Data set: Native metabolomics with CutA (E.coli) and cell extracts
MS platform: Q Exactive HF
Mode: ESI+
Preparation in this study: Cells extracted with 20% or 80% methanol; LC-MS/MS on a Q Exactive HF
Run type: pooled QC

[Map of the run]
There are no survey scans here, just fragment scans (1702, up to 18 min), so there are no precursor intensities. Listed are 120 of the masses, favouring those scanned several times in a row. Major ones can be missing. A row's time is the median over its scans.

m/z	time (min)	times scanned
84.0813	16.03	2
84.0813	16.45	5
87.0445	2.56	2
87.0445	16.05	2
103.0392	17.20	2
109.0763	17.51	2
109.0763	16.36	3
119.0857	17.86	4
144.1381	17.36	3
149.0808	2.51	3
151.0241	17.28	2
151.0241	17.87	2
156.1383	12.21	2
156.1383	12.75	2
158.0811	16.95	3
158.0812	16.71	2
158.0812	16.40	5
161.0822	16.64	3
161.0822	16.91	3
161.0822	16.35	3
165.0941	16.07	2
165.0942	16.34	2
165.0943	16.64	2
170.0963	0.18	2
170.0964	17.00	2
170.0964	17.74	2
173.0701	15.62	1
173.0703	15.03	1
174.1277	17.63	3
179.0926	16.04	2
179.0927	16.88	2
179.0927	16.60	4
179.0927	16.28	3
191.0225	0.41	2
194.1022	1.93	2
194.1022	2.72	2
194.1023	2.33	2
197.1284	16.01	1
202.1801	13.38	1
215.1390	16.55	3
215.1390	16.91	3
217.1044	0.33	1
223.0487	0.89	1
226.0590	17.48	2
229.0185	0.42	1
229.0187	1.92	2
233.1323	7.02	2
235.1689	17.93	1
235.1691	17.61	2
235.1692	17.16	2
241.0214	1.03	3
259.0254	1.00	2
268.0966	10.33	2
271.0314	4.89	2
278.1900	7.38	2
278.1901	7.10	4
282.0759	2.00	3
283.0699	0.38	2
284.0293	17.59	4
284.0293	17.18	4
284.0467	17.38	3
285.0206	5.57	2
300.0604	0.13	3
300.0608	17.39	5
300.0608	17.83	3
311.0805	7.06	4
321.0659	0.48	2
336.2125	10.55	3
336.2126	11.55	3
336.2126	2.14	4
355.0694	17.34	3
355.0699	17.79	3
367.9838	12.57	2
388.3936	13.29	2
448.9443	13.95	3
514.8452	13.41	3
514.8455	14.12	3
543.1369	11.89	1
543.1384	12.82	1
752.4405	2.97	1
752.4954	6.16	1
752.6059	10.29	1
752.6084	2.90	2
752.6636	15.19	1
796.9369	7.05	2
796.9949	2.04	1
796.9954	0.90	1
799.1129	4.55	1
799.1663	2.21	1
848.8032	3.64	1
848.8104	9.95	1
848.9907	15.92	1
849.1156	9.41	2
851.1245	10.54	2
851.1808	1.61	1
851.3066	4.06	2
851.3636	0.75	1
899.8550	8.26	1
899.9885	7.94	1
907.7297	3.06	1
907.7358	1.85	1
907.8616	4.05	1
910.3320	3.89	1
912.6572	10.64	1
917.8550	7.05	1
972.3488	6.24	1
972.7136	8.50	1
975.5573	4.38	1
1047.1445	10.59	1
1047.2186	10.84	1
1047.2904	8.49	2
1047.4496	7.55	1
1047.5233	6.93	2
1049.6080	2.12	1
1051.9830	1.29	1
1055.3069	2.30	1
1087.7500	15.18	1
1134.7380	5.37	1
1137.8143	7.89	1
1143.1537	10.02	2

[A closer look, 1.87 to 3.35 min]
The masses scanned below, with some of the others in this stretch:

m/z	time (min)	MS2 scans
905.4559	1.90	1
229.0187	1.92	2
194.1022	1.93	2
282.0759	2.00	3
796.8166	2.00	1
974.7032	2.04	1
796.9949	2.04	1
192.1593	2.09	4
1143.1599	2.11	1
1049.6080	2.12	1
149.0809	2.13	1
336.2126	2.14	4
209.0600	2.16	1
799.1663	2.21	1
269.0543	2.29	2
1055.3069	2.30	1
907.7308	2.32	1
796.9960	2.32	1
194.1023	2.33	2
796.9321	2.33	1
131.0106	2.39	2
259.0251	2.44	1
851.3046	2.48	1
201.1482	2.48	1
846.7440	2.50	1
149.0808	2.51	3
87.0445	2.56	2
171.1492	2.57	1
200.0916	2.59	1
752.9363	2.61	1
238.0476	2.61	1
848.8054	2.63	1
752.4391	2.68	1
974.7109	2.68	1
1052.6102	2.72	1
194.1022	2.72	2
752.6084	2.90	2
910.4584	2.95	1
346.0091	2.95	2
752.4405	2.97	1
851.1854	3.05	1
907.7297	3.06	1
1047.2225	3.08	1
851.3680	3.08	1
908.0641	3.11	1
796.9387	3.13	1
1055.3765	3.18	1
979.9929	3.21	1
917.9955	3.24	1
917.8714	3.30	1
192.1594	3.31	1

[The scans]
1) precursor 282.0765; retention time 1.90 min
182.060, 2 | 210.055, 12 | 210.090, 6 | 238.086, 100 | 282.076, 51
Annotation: Likely formula C16H11NO4 ([M+H]+, ion C16H12NO4+).
Peaks:
- 210.055 = C13H8NO2+ (loss of C3H4O2)
- 238.086 = C15H12NO2+ (loss of CO2)
- 282.076 = C16H12NO4+ (precursor)

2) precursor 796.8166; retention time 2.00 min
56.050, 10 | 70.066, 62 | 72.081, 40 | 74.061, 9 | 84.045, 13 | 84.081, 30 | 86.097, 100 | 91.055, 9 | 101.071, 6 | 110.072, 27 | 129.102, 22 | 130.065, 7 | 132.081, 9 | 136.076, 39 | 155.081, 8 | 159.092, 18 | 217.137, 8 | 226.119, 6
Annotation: Low-mass fragments fit 110.072 C5H8N3+, 101.071 C4H9N2O+, 91.055 C7H7+, 86.097 C5H12N+, 84.081 C5H10N+, 84.045 C4H6NO+, 74.061 C3H8NO+. Commonly read as 110.072 (histidine immonium), 86.097 (leucine or isoleucine immonium), 84.081 (lysine or pipecolate immonium), though other structures fit.

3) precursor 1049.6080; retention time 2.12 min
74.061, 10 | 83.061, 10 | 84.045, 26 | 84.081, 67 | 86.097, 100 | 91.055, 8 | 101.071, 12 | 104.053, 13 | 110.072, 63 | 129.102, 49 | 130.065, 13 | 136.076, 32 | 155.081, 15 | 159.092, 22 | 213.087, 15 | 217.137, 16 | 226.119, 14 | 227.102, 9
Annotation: Low-mass fragments fit 110.072 C5H8N3+, 101.071 C4H9N2O+, 91.055 C7H7+, 86.097 C5H12N+, 84.081 C5H10N+, 84.045 C4H6NO+, 83.061 C4H7N2+, 74.061 C3H8NO+. Commonly read as 110.072 (histidine immonium), 86.097 (leucine or isoleucine immonium), 84.081 (lysine or pipecolate immonium), though other structures fit.

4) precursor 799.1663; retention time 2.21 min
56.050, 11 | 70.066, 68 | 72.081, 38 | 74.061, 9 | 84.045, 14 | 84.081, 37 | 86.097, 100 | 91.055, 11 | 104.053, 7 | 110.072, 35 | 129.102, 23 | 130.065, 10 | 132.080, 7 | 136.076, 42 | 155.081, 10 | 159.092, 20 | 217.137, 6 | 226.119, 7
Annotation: Low-mass fragments fit 110.072 C5H8N3+, 91.055 C7H7+, 86.097 C5H12N+, 84.081 C5H10N+, 84.045 C4H6NO+, 74.061 C3H8NO+. Commonly read as 110.072 (histidine immonium), 86.097 (leucine or isoleucine immonium), 84.081 (lysine or pipecolate immonium), though other structures fit.

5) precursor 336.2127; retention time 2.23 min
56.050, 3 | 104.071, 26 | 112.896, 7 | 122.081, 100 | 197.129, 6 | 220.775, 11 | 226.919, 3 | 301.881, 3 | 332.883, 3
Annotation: Low-mass fragments fit 122.081 C4H12NO3+, 104.071 C4H10NO2+. Formula candidates: C14H30N3O6+, score 0.29.

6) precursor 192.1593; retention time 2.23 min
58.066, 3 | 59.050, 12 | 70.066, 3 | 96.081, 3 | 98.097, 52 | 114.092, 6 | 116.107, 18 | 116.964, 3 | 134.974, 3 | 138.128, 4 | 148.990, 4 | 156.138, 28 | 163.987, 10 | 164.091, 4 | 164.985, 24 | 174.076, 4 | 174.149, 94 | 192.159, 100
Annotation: [M+H]+ of C9H21NO3; probably Triisopropanolamine, CC(O)CN(CC(C)O)CC(C)O or a near isomer. Likely class: Organonitrogen compounds.
Peaks:
- 59.050 = C3H7O+
- 98.097 = C6H12N+
- 114.092 = C6H12NO+
- 116.107 = C6H14NO+ (loss of C3H8O2)
- 138.128 = C9H16N+ (loss of 3 H2O)
- 156.138 = C9H18NO+ (loss of 2 H2O)
- 174.149 = C9H20NO2+ (loss of H2O)
- 192.159 = C9H22NO3+ (precursor)
Possible structures for C9H21NO3 [M+H]+ (probability):
- 43% Triisopropanolamine, CC(O)CN(CC(C)O)CC(C)O
- 57% other

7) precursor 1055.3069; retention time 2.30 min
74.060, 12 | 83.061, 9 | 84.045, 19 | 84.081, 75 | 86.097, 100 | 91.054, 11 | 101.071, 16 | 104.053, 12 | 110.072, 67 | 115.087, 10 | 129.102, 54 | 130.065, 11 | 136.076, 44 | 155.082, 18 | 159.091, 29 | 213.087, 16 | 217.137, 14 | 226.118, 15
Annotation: Low-mass fragments fit 115.087 C5H11N2O+, 110.072 C5H8N3+, 101.071 C4H9N2O+, 91.054 C7H7+, 86.097 C5H12N+, 84.081 C5H10N+, 83.061 C4H7N2+, 74.060 C3H8NO+. Commonly read as 110.072 (histidine immonium), 86.097 (leucine or isoleucine immonium), 84.081 (lysine or pipecolate immonium), though other structures fit.

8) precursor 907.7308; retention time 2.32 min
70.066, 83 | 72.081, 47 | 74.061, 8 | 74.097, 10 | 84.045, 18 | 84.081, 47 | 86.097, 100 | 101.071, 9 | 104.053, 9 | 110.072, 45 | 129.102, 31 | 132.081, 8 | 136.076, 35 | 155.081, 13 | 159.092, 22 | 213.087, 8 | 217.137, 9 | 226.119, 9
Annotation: Low-mass fragments fit 110.072 C5H8N3+, 101.071 C4H9N2O+, 86.097 C5H12N+, 84.081 C5H10N+, 84.045 C4H6NO+, 74.097 C4H12N+, 74.061 C3H8NO+, 72.081 C4H10N+. Commonly read as 110.072 (histidine immonium), 86.097 (leucine or isoleucine immonium), 84.081 (lysine or pipecolate immonium), though other structures fit.

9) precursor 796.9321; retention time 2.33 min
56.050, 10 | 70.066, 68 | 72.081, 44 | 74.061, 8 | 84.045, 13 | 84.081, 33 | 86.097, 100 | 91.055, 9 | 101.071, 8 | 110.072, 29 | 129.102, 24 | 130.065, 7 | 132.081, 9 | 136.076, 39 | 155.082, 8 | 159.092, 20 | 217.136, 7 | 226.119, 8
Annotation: Low-mass fragments fit 110.072 C5H8N3+, 101.071 C4H9N2O+, 91.055 C7H7+, 86.097 C5H12N+, 84.081 C5H10N+, 84.045 C4H6NO+, 72.081 C4H10N+. Commonly read as 110.072 (histidine immonium), 86.097 (leucine or isoleucine immonium), 84.081 (lysine or pipecolate immonium), though other structures fit.

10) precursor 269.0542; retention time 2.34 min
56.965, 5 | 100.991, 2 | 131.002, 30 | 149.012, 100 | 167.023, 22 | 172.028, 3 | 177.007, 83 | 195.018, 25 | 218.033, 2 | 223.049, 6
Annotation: Likely metal adduct ion.

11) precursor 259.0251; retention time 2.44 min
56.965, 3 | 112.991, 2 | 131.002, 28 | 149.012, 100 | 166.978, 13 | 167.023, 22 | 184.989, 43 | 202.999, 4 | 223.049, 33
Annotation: Likely metal adduct ion.

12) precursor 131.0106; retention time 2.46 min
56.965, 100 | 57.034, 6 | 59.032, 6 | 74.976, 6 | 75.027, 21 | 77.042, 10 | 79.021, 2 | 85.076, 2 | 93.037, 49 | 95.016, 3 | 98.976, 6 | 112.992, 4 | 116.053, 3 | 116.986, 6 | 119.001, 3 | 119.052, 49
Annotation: Ion formula probably C3H8KO3+. Another ion of the same compound would help confirm this. Much of the strong signal is not assigned to this ion.

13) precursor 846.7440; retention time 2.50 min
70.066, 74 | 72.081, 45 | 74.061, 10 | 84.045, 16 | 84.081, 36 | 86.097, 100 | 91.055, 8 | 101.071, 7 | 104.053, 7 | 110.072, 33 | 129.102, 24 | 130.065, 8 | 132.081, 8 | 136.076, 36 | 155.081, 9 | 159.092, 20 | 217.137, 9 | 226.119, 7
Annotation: Low-mass fragments fit 110.072 C5H8N3+, 101.071 C4H9N2O+, 91.055 C7H7+, 86.097 C5H12N+, 84.081 C5H10N+, 84.045 C4H6NO+. Commonly read as 110.072 (histidine immonium), 86.097 (leucine or isoleucine immonium), 84.081 (lysine or pipecolate immonium), though other structures fit.

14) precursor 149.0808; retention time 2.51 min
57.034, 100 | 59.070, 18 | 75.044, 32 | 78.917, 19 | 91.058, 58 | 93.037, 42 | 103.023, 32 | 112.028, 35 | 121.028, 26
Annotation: Ion formula C6H13O4+; adduct and structure open.

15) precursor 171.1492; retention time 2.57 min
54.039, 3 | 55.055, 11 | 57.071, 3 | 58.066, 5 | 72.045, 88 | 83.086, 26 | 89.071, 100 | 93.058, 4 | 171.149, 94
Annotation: Likely formula C9H18N2O ([M+H]+, ion C9H19N2O+).
Peaks:
- 55.055 = C4H7+
- 58.066 = C3H8N+
- 72.045 = C3H6NO+ (loss of C6H13N)
- 83.086 = C6H11+ (loss of C3H8N2O)
- 89.071 = C3H9N2O+ (loss of C6H10)
- 171.149 = C9H19N2O+ (precursor)
Possible structures for C9H18N2O [M+H]+ (probability):
- 28% 3-Cyclohexyl-1,1-dimethylurea, CN(C)C(=O)NC1CCCCC1
- 72% other

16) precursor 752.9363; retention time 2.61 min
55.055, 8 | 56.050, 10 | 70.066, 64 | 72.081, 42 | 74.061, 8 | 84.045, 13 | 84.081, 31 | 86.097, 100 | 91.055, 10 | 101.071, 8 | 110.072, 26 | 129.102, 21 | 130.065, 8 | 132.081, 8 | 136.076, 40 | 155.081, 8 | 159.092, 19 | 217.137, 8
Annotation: Low-mass fragments fit 110.072 C5H8N3+, 101.071 C4H9N2O+, 91.055 C7H7+, 86.097 C5H12N+, 84.081 C5H10N+, 84.045 C4H6NO+, 72.081 C4H10N+. Commonly read as 110.072 (histidine immonium), 86.097 (leucine or isoleucine immonium), 84.081 (lysine or pipecolate immonium), though other structures fit.

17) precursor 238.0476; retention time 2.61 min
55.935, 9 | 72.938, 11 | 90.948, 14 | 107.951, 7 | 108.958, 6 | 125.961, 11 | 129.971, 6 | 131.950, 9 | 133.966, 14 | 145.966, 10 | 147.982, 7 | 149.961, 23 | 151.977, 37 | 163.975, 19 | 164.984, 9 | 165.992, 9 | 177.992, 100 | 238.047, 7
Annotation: Ion formula probably C9H13KNO4+. Another ion of the same compound would help confirm this. Much of the strong signal is not assigned to this ion.

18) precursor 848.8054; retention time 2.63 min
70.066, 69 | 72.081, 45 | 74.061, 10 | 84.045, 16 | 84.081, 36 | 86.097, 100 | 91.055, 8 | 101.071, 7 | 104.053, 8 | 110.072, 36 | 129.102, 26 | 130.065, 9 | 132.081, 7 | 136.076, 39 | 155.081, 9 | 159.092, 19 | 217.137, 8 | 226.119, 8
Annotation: Low-mass fragments fit 110.072 C5H8N3+, 101.071 C4H9N2O+, 91.055 C7H7+, 86.097 C5H12N+, 84.081 C5H10N+, 84.045 C4H6NO+, 72.081 C4H10N+, 70.066 C4H8N+. Commonly read as 110.072 (histidine immonium), 86.097 (leucine or isoleucine immonium), 84.081 (lysine or pipecolate immonium), though other structures fit.

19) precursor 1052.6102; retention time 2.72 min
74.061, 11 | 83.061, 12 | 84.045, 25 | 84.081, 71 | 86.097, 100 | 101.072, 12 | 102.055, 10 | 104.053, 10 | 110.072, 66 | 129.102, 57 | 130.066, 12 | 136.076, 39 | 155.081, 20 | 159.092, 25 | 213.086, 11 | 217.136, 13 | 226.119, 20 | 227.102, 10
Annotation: Low-mass fragments fit 110.072 C5H8N3+, 102.055 C4H8NO2+, 86.097 C5H12N+, 84.081 C5H10N+, 84.045 C4H6NO+, 74.061 C3H8NO+. Commonly read as 110.072 (histidine immonium), 86.097 (leucine or isoleucine immonium), 84.081 (lysine or pipecolate immonium), though other structures fit.

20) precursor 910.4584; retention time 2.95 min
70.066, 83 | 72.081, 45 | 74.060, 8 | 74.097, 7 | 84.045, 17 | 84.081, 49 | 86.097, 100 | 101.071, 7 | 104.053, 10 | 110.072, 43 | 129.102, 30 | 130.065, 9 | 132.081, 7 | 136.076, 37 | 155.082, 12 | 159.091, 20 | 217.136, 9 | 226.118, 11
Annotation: Low-mass fragments fit 110.072 C5H8N3+, 101.071 C4H9N2O+, 86.097 C5H12N+, 84.081 C5H10N+, 84.045 C4H6NO+, 74.097 C4H12N+, 74.060 C3H8NO+. Commonly read as 110.072 (histidine immonium), 86.097 (leucine or isoleucine immonium), 84.081 (lysine or pipecolate immonium), though other structures fit.

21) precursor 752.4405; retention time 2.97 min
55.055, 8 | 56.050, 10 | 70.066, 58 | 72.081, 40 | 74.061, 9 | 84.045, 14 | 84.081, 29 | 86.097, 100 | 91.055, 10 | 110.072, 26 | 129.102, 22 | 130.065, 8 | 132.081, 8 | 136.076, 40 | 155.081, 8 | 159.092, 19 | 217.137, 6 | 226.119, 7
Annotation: Low-mass fragments fit 110.072 C5H8N3+, 91.055 C7H7+, 86.097 C5H12N+, 84.081 C5H10N+, 84.045 C4H6NO+, 74.061 C3H8NO+. Commonly read as 110.072 (histidine immonium), 86.097 (leucine or isoleucine immonium), 84.081 (lysine or pipecolate immonium), though other structures fit.

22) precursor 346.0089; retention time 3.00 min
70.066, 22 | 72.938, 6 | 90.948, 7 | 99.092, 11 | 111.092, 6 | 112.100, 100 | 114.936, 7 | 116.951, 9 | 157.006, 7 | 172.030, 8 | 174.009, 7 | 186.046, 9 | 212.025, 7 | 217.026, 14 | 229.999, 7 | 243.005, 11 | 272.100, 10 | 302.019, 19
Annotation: Mass differences fit CO2 to 302.019. Low-mass fragments fit 111.092 C6H11N2+, 99.092 C5H11N2+, 70.066 C4H8N+. Commonly read as 70.066 (proline immonium), though other structures fit.

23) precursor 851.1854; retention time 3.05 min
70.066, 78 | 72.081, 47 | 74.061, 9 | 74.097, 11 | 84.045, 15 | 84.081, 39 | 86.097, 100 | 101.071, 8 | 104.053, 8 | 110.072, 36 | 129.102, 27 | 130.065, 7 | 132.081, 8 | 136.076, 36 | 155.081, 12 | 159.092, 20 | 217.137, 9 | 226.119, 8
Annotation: Low-mass fragments fit 110.072 C5H8N3+, 101.071 C4H9N2O+, 86.097 C5H12N+, 84.081 C5H10N+, 84.045 C4H6NO+. Commonly read as 110.072 (histidine immonium), 86.097 (leucine or isoleucine immonium), 84.081 (lysine or pipecolate immonium), though other structures fit.

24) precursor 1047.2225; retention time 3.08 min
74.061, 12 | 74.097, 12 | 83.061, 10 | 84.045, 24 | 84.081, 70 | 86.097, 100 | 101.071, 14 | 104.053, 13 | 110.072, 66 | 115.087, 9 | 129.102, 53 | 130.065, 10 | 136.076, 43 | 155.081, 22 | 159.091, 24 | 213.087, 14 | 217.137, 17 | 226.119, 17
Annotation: Low-mass fragments fit 115.087 C5H11N2O+, 110.072 C5H8N3+, 101.071 C4H9N2O+, 86.097 C5H12N+, 84.081 C5H10N+, 84.045 C4H6NO+, 83.061 C4H7N2+, 74.097 C4H12N+. Commonly read as 110.072 (histidine immonium), 86.097 (leucine or isoleucine immonium), 84.081 (lysine or pipecolate immonium), though other structures fit.

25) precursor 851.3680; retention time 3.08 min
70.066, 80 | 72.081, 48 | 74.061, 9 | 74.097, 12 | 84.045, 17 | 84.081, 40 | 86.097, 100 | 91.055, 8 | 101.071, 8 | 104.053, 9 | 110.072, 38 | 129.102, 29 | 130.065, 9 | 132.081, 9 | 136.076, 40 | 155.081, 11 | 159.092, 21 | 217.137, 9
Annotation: Low-mass fragments fit 110.072 C5H8N3+, 101.071 C4H9N2O+, 91.055 C7H7+, 86.097 C5H12N+, 84.081 C5H10N+, 84.045 C4H6NO+, 74.097 C4H12N+, 74.061 C3H8NO+, 72.081 C4H10N+, 70.066 C4H8N+. Commonly read as 110.072 (histidine immonium), 86.097 (leucine or isoleucine immonium), 84.081 (lysine or pipecolate immonium), though other structures fit.

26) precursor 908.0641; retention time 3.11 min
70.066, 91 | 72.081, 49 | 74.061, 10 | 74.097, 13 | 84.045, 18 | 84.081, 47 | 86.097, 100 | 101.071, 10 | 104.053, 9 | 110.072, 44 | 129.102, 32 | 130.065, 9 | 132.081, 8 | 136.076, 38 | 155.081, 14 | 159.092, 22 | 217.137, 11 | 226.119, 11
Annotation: Low-mass fragments fit 110.072 C5H8N3+, 101.071 C4H9N2O+, 86.097 C5H12N+, 84.081 C5H10N+, 84.045 C4H6NO+, 74.097 C4H12N+, 74.061 C3H8NO+, 72.081 C4H10N+. Commonly read as 110.072 (histidine immonium), 86.097 (leucine or isoleucine immonium), 84.081 (lysine or pipecolate immonium), though other structures fit.

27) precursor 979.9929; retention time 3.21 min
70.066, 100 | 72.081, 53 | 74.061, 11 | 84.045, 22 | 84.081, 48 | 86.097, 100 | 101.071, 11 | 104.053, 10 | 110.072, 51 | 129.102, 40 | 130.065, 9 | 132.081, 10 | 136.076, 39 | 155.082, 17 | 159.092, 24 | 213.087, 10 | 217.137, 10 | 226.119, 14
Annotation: Low-mass fragments fit 110.072 C5H8N3+, 101.071 C4H9N2O+, 86.097 C5H12N+, 84.081 C5H10N+, 84.045 C4H6NO+, 74.061 C3H8NO+. Commonly read as 110.072 (histidine immonium), 86.097 (leucine or isoleucine immonium), 84.081 (lysine or pipecolate immonium), though other structures fit.

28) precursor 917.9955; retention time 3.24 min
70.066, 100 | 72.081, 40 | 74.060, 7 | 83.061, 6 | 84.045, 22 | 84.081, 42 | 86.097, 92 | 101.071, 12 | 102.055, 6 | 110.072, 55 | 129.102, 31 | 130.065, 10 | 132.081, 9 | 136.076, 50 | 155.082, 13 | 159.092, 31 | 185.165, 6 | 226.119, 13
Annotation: Low-mass fragments fit 110.072 C5H8N3+, 102.055 C4H8NO2+, 101.071 C4H9N2O+, 86.097 C5H12N+, 84.081 C5H10N+, 84.045 C4H6NO+, 83.061 C4H7N2+, 74.060 C3H8NO+. Commonly read as 110.072 (histidine immonium), 86.097 (leucine or isoleucine immonium), 84.081 (lysine or pipecolate immonium), though other structures fit.

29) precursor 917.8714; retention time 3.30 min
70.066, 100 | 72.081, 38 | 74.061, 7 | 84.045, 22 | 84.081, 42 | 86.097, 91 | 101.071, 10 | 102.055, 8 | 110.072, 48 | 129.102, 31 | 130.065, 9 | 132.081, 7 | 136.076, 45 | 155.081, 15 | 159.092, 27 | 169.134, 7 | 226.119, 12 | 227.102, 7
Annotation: Low-mass fragments fit 169.134 C9H17N2O+, 110.072 C5H8N3+, 102.055 C4H8NO2+, 101.071 C4H9N2O+, 86.097 C5H12N+, 84.081 C5H10N+, 84.045 C4H6NO+, 74.061 C3H8NO+, 72.081 C4H10N+, 70.066 C4H8N+. Commonly read as 110.072 (histidine immonium), 86.097 (leucine or isoleucine immonium), 84.081 (lysine or pipecolate immonium), though other structures fit.

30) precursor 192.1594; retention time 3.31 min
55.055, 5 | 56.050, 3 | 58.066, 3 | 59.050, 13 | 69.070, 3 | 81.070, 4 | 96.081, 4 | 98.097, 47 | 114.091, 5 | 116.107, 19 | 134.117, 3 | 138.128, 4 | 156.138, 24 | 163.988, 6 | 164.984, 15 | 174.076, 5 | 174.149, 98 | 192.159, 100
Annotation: C9H21NO3, seen as [M+H]+. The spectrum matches Triisopropanolamine, CC(O)CN(CC(C)O)CC(C)O (MSI level 2).
Peaks:
- 59.050 = C3H7O+
- 81.070 = C6H9+
- 96.081 = C6H10N+
- 98.097 = C6H12N+
- 114.091 = C6H12NO+
- 116.107 = C6H14NO+ (loss of C3H8O2)
- 138.128 = C9H16N+ (loss of 3 H2O)
- 156.138 = C9H18NO+ (loss of 2 H2O)
- 174.149 = C9H20NO2+ (loss of H2O)
- 192.159 = C9H22NO3+ (precursor)

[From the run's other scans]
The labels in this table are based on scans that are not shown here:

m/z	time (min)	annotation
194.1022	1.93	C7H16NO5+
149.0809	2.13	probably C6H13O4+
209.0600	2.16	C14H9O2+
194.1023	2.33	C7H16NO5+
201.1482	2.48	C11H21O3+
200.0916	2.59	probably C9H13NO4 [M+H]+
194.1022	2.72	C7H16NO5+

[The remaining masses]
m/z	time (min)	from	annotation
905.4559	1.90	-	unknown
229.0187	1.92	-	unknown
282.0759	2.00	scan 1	probably C16H11NO4 [M+H]+
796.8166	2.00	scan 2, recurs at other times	unknown (perhaps background, or a peak's tail)
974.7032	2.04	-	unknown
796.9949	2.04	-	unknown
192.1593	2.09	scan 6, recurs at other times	likely Triisopropanolamine or an isomer, C9H21NO3 [M+H]+, usually a lab contaminant (perhaps background, or a peak's tail)
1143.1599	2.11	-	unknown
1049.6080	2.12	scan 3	unknown
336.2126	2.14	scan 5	unknown
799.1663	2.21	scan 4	unknown
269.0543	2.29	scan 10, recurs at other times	probably a metal adduct ion (perhaps background, or a peak's tail)
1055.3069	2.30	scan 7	unknown
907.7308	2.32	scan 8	unknown
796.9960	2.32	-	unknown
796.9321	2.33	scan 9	unknown
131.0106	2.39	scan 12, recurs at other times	tentatively C3H8KO3+ (the spectrum may be mixed) (perhaps background, or a peak's tail)
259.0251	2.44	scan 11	probably a metal adduct ion
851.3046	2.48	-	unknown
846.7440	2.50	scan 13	unknown
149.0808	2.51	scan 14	probably C6H13O4+
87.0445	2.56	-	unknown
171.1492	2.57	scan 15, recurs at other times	probably C9H18N2O [M+H]+ (perhaps background, or a peak's tail)
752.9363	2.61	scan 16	unknown
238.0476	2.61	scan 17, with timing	probably [M+K]+ of the molecule that gives 200.0916 (C9H13NO4)
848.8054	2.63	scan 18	unknown
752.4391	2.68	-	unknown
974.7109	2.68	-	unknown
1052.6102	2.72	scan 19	unknown
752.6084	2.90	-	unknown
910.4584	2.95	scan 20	unknown
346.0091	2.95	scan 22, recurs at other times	unknown (perhaps background, or a peak's tail)
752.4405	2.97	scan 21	unknown
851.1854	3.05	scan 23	unknown
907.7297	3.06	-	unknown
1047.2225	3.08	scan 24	unknown
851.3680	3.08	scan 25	unknown
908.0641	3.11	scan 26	unknown
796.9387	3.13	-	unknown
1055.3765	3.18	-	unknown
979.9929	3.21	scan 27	unknown
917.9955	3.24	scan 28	unknown
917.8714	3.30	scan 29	unknown
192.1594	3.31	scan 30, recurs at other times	putatively Triisopropanolamine, C9H21NO3 [M+H]+, usually a lab contaminant (perhaps background, or a peak's tail)

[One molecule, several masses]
- At 2.59 min, 2 masses probably come from one molecule, C9H13NO4: 200.0916 [M+H]+ and 238.0476 [M+K]+.